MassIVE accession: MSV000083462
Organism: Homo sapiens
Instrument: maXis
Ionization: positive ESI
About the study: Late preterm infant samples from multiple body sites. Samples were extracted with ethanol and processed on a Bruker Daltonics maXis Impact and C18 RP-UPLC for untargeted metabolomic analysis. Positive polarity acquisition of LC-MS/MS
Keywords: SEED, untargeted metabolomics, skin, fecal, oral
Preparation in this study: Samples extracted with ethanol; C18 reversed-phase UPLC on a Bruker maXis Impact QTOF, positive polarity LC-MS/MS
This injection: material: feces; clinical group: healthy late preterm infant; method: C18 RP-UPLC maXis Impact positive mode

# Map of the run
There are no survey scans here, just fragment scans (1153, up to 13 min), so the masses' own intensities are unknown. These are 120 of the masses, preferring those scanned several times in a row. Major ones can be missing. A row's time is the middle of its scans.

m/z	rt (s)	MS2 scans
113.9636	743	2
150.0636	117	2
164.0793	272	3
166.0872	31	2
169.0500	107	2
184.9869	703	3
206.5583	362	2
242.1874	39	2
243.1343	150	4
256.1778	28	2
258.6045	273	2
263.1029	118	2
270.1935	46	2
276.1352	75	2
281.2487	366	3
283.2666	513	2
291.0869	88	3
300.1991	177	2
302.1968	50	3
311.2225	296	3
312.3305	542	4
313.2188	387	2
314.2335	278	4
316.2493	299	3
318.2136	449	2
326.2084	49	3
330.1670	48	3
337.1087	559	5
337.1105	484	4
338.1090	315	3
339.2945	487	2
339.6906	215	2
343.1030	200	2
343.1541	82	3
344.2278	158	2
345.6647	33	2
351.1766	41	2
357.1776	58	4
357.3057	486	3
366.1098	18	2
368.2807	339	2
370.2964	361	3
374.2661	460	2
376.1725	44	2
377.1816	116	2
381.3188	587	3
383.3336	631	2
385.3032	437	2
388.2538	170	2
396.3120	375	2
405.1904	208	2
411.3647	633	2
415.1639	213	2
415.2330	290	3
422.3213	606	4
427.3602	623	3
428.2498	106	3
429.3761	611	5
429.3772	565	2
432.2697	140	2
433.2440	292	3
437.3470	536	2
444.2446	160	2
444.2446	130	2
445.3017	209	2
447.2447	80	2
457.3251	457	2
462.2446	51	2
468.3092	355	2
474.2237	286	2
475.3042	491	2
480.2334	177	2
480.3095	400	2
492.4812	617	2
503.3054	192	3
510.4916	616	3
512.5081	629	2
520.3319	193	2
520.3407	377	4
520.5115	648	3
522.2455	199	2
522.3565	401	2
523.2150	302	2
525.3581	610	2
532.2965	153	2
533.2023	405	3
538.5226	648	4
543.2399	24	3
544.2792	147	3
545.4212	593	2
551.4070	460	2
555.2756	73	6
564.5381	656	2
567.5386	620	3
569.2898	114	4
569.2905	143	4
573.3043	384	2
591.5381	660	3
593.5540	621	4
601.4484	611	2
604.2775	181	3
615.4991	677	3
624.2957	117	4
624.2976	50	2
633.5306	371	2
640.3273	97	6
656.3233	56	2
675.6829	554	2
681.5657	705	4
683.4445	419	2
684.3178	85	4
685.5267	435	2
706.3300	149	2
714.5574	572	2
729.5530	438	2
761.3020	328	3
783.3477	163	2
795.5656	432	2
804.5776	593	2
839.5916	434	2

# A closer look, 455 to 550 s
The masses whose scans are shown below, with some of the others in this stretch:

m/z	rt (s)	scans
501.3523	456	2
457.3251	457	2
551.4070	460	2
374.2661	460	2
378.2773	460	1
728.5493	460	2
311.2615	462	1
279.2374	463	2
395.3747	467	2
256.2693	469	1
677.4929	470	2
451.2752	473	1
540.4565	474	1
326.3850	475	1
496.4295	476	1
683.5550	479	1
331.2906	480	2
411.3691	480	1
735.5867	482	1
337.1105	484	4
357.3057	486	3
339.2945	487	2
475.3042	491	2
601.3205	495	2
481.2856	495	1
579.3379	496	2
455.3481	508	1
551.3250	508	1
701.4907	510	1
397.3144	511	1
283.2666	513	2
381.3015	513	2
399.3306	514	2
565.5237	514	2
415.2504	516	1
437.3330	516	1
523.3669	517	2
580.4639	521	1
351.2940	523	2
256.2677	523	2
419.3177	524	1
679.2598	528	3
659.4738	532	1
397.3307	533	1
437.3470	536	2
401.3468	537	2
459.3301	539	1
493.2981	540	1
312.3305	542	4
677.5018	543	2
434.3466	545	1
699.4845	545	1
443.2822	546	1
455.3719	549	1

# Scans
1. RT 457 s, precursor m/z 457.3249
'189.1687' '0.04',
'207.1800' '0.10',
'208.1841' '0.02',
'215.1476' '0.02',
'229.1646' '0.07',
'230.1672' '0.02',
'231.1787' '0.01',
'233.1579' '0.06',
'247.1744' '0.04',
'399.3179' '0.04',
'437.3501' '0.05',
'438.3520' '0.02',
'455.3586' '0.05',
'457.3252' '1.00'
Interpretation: Possibly a dimer of the ion at 229.1646. No confident formula. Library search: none.

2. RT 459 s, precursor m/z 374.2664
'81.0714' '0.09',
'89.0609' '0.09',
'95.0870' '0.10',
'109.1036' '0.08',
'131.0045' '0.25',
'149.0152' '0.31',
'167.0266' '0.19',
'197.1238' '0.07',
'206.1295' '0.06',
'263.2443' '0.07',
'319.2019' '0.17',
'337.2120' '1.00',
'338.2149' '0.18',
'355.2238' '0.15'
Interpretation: Small ions: 95.0870 C7H11+, 89.0609 C4H9O2+, 81.0714 C6H9+. No confident formula. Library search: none.

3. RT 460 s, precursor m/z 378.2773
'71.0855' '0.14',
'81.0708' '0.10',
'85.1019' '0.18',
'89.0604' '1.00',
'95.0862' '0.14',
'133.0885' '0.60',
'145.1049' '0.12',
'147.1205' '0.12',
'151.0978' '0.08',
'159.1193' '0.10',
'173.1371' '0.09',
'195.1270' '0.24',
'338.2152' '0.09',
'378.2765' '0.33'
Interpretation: Small ions: 95.0862 C7H11+, 89.0604 C4H9O2+, 85.1019 C6H13+, 81.0708 C6H9+, 71.0855 C5H11+. Commonly read as 89.0604 (polyethylene glycol unit), though other structures fit. No confident formula. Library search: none.

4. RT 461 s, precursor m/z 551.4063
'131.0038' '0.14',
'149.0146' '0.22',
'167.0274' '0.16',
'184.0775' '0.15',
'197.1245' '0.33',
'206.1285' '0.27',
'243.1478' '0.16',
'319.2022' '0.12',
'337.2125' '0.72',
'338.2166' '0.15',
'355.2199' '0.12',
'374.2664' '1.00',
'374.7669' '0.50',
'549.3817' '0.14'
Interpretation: No confident formula. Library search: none.

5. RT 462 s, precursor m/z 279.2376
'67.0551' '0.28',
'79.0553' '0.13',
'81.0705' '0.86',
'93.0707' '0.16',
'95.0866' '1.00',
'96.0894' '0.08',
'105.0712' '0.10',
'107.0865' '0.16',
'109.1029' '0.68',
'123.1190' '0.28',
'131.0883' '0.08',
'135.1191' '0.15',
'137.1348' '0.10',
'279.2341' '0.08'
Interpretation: Small ions: 79.0553 C6H7+, 67.0551 C5H7+. No confident formula. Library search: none.

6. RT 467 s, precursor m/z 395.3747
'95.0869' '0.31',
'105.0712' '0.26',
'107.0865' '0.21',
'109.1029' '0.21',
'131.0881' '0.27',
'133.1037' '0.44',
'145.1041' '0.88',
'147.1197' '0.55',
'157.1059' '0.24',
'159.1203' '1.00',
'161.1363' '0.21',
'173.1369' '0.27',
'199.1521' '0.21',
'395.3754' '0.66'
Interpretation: Small ions: 109.1029 C8H13+, 107.0865 C8H11+, 95.0869 C7H11+. No confident formula. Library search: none.

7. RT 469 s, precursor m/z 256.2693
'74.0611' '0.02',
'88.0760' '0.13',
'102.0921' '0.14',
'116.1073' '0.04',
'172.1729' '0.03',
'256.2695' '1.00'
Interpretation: No confident formula. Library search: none.

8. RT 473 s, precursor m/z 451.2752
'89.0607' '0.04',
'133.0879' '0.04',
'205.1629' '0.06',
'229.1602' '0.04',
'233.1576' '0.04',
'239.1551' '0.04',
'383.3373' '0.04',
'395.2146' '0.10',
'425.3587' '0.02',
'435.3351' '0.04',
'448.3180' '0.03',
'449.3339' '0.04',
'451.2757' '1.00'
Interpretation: Losses from the precursor: C4H8 to 395.2146. Small ions: 89.0607 C4H9O2+. Commonly read as 89.0607 (polyethylene glycol unit), though other structures fit. No confident formula. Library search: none.

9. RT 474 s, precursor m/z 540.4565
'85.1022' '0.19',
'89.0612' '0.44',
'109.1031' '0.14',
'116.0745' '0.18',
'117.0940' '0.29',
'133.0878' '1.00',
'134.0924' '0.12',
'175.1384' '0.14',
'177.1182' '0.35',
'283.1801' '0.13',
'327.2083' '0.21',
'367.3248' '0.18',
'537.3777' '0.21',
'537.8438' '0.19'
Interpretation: Small ions: 109.1031 C8H13+, 89.0612 C4H9O2+, 85.1022 C6H13+. Commonly read as 89.0612 (polyethylene glycol unit), though other structures fit. No confident formula. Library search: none.

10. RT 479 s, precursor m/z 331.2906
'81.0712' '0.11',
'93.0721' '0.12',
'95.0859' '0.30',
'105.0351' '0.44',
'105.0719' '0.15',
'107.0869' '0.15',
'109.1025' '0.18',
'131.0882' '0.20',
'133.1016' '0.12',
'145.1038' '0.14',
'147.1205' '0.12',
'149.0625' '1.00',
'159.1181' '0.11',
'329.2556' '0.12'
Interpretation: Small ions: 109.1025 C8H13+, 107.0869 C8H11+, 81.0712 C6H9+. No confident formula. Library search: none.

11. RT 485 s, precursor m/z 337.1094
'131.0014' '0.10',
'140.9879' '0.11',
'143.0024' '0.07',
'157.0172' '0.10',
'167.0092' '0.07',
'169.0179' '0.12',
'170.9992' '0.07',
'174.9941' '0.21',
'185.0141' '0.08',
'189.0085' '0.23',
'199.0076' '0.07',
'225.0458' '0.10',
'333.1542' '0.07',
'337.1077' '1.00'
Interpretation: Ion formula probably C18H18NaO5+. A better scan would help confirm this.

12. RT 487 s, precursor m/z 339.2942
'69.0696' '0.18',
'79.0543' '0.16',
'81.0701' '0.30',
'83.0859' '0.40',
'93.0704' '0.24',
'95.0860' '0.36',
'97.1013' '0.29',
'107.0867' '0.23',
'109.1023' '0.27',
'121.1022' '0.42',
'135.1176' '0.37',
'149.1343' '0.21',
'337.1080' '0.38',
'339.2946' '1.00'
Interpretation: Small ions: 149.1343 C11H17+, 135.1176 C10H15+, 121.1022 C9H13+, 109.1023 C8H13+, 107.0867 C8H11+, 97.1013 C7H13+, 95.0860 C7H11+, 93.0704 C7H9+, 83.0859 C6H11+, 69.0696 C5H9+. No confident formula. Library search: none.

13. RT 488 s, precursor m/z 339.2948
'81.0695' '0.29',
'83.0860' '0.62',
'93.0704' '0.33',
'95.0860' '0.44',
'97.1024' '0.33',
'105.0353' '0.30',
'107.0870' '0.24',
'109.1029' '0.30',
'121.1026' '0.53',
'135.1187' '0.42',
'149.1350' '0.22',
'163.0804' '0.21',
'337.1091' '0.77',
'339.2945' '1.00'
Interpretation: Small ions: 135.1187 C10H15+, 121.1026 C9H13+, 109.1029 C8H13+, 107.0870 C8H11+, 97.1024 C7H13+, 95.0860 C7H11+, 93.0704 C7H9+, 83.0860 C6H11+. No confident formula. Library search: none.

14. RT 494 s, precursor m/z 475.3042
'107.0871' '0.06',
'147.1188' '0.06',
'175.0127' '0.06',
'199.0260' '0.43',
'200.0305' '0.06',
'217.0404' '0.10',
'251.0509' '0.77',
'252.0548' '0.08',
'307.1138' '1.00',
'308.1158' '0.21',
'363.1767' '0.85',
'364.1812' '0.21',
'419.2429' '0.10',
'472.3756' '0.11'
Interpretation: Losses from the precursor: C4H8 to 419.2429. Small ions: 107.0871 C8H11+. No confident formula. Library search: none.

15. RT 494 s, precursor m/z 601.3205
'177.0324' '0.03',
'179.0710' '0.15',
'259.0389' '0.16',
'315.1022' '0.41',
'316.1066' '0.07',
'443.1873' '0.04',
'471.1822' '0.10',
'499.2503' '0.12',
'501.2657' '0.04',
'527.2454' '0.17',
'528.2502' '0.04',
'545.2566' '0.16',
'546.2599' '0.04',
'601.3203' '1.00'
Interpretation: Losses from the precursor: C4H8 to 545.2566. Formula candidates: C37H45O7+, score 0.09. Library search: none.

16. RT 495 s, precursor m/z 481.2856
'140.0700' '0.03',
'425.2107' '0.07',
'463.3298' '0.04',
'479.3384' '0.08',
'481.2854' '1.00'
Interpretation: Ion formula probably C32H37N2O2+. A better scan would help confirm this.

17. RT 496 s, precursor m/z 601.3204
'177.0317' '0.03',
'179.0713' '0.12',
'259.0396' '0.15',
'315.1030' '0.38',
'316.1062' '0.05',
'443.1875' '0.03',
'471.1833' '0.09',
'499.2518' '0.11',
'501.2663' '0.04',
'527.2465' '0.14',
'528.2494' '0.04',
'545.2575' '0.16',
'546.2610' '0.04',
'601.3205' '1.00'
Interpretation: Losses from the precursor: C4H8 to 545.2575. Formula candidates: C37H45O7+, score 0.12. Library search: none.

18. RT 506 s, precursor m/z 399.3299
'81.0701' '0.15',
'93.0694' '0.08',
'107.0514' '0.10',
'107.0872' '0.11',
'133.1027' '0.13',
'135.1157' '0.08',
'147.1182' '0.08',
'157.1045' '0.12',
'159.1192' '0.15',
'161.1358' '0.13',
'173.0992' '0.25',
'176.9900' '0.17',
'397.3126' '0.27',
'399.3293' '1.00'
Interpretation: Small ions: 107.0872 C8H11+. No confident formula. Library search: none.

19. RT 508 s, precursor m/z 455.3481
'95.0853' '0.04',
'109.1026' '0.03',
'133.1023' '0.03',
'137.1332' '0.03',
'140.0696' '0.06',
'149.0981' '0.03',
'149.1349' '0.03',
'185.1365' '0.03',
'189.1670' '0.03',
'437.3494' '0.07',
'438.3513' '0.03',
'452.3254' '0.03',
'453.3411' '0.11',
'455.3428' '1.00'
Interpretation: Small ions: 137.1332 C10H17+, 109.1026 C8H13+. No confident formula. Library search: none.

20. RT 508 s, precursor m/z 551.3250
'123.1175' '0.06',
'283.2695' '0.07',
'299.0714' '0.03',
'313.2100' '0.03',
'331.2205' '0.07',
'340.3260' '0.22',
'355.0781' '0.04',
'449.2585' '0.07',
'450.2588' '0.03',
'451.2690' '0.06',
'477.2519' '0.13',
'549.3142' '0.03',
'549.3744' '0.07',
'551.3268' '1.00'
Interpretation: Ion formula probably C33H44FN2O4+. A better scan would help confirm this. (p = 0.73).
Structure candidates for C33H43FN2O4 [M+H]+, most likely first: 27% Cc1nc2c(cc(C3CCC(C)(C)CC3)n2C)c(-c2cc(F)c3c(c2C)CCCO3)c1C(OC(C)(C)C)C(=O)O | 73% none of these
Fragment ions: 551.3268 = C33H44FN2O4+ (precursor) | 477.2519 = C29H34FN2O3+ | 450.2588 = C32H33FN+ | 123.1175 = C9H15+

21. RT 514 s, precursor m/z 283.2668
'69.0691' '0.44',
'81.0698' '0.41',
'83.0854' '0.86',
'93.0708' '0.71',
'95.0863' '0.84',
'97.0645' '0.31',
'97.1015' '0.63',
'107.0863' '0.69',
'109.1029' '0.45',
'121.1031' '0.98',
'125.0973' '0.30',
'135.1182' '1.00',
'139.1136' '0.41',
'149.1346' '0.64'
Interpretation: Likely formula C18H34O2 ([M+H]+, ion C18H35O2+). (p = 0.85).
Fragment ions: 139.1136 = C9H15O+ | 135.1182 = C10H15+ | 125.0973 = C8H13O+ | 109.1029 = C8H13+ | 107.0863 = C8H11+ | 97.1015 = C7H13+ | 97.0645 = C6H9O+ | 95.0863 = C7H11+ | 93.0708 = C7H9+ | 83.0854 = C6H11+ | 81.0698 = C6H9+ | 69.0691 = C5H9+

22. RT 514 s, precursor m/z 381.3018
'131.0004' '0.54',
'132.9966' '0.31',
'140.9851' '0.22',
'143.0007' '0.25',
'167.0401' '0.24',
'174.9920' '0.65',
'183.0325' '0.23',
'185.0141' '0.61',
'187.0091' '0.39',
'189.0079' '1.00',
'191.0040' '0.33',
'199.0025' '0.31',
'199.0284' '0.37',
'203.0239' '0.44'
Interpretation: Ion formula C21H42NaO4+; adduct and structure open. This ion alone may not settle the call. Some main peaks are unassigned, so the spectrum may be mixed.

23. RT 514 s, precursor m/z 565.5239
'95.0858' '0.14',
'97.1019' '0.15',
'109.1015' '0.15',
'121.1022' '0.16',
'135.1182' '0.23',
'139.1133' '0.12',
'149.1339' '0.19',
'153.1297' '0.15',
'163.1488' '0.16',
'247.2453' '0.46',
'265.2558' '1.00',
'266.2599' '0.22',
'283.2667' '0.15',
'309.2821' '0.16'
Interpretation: Comes out with scan 21, and together they fit one molecule, C18H34O2, as [M+H]+ there and [2M+H]+ here. So this ion is probably C36H69O4+.
Fragment ions: 309.2821 = C20H37O2+ | 265.2558 = C18H33O+ | 163.1488 = C12H19+ | 149.1339 = C11H17+ | 139.1133 = C9H15O+ | 135.1182 = C10H15+ | 121.1022 = C9H13+ | 109.1015 = C8H13+ | 97.1019 = C7H13+ | 95.0858 = C7H11+

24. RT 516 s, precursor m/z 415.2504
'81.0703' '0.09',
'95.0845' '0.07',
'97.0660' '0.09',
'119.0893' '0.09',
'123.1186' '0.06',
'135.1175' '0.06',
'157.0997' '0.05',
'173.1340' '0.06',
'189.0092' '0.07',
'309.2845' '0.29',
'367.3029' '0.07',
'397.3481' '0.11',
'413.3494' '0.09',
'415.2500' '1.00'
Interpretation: Small ions: 135.1175 C10H15+, 123.1186 C9H15+, 81.0703 C6H9+. No confident formula. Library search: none.

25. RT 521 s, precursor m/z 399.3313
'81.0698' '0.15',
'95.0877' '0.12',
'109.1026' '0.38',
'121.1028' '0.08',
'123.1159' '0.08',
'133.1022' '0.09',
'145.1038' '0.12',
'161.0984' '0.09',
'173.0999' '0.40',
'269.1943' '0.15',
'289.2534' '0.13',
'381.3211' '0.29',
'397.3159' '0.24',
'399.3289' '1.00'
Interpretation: Ion formula C27H43O2+; adduct and structure open. A better scan would help confirm this.

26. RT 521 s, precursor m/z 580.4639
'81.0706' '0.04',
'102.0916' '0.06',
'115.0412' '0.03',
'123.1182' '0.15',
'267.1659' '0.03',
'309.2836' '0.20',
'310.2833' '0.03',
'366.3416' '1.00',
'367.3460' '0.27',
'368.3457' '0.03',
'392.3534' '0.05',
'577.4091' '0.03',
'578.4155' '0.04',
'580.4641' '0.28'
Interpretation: Ion formula probably C34H62NO6+. Some main peaks are unassigned, so the spectrum may be mixed.

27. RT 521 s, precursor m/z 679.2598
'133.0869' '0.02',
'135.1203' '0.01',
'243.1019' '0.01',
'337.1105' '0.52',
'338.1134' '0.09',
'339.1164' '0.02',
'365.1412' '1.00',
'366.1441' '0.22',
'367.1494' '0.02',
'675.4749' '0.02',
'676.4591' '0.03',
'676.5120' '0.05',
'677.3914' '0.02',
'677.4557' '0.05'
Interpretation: Formula candidates: C33H43O15+, score 0.35. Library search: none.

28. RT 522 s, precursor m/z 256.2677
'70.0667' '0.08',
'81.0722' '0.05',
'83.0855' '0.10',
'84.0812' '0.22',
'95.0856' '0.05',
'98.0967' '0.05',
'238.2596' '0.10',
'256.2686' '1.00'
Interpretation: Small ions: 70.0667 C4H8N+. Commonly read as 70.0667 (proline immonium), though other structures fit. No confident formula. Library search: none.

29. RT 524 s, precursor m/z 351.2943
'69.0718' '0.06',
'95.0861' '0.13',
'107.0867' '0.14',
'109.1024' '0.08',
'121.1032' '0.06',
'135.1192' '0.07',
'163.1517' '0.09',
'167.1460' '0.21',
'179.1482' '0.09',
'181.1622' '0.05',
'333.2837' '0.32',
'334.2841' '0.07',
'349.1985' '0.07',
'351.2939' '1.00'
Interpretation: Ion formula C22H39O3+; adduct and structure open. A better scan would help confirm this.

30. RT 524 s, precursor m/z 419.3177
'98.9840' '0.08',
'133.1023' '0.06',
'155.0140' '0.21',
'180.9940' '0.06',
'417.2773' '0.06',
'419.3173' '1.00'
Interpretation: Ion formula probably C26H43O4+.

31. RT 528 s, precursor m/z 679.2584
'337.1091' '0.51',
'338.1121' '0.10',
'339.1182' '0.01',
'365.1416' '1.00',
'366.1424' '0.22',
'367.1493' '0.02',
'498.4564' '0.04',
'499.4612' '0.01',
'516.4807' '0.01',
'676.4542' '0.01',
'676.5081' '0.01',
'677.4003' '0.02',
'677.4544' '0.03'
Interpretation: Formula candidates: C33H43O15+, score 0.26; C31H44NaO15+, score 0.12. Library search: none.

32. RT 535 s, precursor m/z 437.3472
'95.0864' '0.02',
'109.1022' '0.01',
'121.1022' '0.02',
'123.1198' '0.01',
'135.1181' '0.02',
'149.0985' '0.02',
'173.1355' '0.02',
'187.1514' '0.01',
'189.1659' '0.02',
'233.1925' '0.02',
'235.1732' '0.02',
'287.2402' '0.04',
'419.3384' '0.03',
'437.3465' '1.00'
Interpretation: Ion formula C30H45O2+; adduct and structure open. A better scan would help confirm this.

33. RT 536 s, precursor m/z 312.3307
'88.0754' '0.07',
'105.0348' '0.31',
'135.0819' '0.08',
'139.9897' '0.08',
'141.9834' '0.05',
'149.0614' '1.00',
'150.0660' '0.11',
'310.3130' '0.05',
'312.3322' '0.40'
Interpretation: Ion formula C20H42NO+; adduct and structure open. A better scan would help confirm this. Some main peaks are unassigned, so the spectrum may be mixed.

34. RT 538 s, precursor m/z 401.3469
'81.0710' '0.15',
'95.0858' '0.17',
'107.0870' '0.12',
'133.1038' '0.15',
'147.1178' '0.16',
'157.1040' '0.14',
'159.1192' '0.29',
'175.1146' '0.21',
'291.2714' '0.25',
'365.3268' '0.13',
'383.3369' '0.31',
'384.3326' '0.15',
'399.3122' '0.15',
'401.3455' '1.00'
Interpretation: Ion formula C27H45O2+; adduct and structure open. A better scan would help confirm this.

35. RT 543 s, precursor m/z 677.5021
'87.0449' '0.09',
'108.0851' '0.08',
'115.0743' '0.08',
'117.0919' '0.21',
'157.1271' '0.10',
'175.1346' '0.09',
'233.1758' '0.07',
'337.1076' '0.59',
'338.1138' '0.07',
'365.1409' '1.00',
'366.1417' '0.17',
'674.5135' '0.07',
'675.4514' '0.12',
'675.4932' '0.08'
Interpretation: Ion formula probably C37H70N2NaO7+. A better scan would help confirm this.

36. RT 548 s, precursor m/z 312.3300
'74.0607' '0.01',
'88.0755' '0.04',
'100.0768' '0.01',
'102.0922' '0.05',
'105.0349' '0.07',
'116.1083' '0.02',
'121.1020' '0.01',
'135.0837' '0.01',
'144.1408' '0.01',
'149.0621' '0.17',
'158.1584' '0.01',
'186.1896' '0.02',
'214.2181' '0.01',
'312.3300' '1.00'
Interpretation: Likely formula C20H41NO ([M+H]+, ion C20H42NO+).

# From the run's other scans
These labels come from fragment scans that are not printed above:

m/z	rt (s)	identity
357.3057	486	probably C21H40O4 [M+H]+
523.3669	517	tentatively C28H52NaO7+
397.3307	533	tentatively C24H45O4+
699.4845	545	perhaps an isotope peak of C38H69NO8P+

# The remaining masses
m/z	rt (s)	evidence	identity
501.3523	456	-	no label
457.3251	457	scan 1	no label
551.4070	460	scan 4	no label
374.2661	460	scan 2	no label
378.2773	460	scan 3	no label
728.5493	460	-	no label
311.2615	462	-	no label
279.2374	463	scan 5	no label
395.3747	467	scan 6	no label
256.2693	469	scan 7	no label
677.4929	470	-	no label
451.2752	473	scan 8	no label
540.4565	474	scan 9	no label
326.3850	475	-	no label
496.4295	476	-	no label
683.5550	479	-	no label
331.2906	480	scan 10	no label
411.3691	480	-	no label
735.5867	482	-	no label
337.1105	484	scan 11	tentatively C18H18NaO5+
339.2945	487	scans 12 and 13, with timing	probably [M+H-H2O]+ of the molecule that gives 357.3057 (C21H40O4)
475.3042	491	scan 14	no label
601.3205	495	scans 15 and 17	no label
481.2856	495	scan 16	tentatively C32H37N2O2+
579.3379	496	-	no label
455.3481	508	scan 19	no label
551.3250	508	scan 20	tentatively C33H44FN2O4+
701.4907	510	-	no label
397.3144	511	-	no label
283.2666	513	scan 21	probably C18H34O2 [M+H]+
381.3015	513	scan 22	probably C21H42NaO4+ (the spectrum may be mixed)
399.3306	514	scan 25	probably C27H43O2+
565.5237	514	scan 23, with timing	probably [2M+H]+ of the molecule that gives 283.2666 (C18H34O2)
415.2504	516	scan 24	no label
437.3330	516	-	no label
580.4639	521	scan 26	tentatively C34H62NO6+ (the spectrum may be mixed)
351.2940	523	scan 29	probably C22H39O3+
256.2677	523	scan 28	no label
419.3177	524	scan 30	tentatively C26H43O4+
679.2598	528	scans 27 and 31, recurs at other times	no label (perhaps background, or a peak's tail)
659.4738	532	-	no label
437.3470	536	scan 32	probably C30H45O2+
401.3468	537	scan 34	probably C27H45O2+
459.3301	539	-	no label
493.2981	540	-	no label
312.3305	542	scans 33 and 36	probably C20H41NO [M+H]+
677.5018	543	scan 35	tentatively C37H70N2NaO7+
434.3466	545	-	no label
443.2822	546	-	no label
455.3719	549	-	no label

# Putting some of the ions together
- At 486 s, 2 masses probably come from one molecule, C21H40O4: 357.3057 [M+H]+ and 339.2945 [M+H-H2O]+.
- At 513 s, 2 masses probably come from one molecule, C18H34O2: 283.2666 [M+H]+ and 565.5237 [2M+H]+.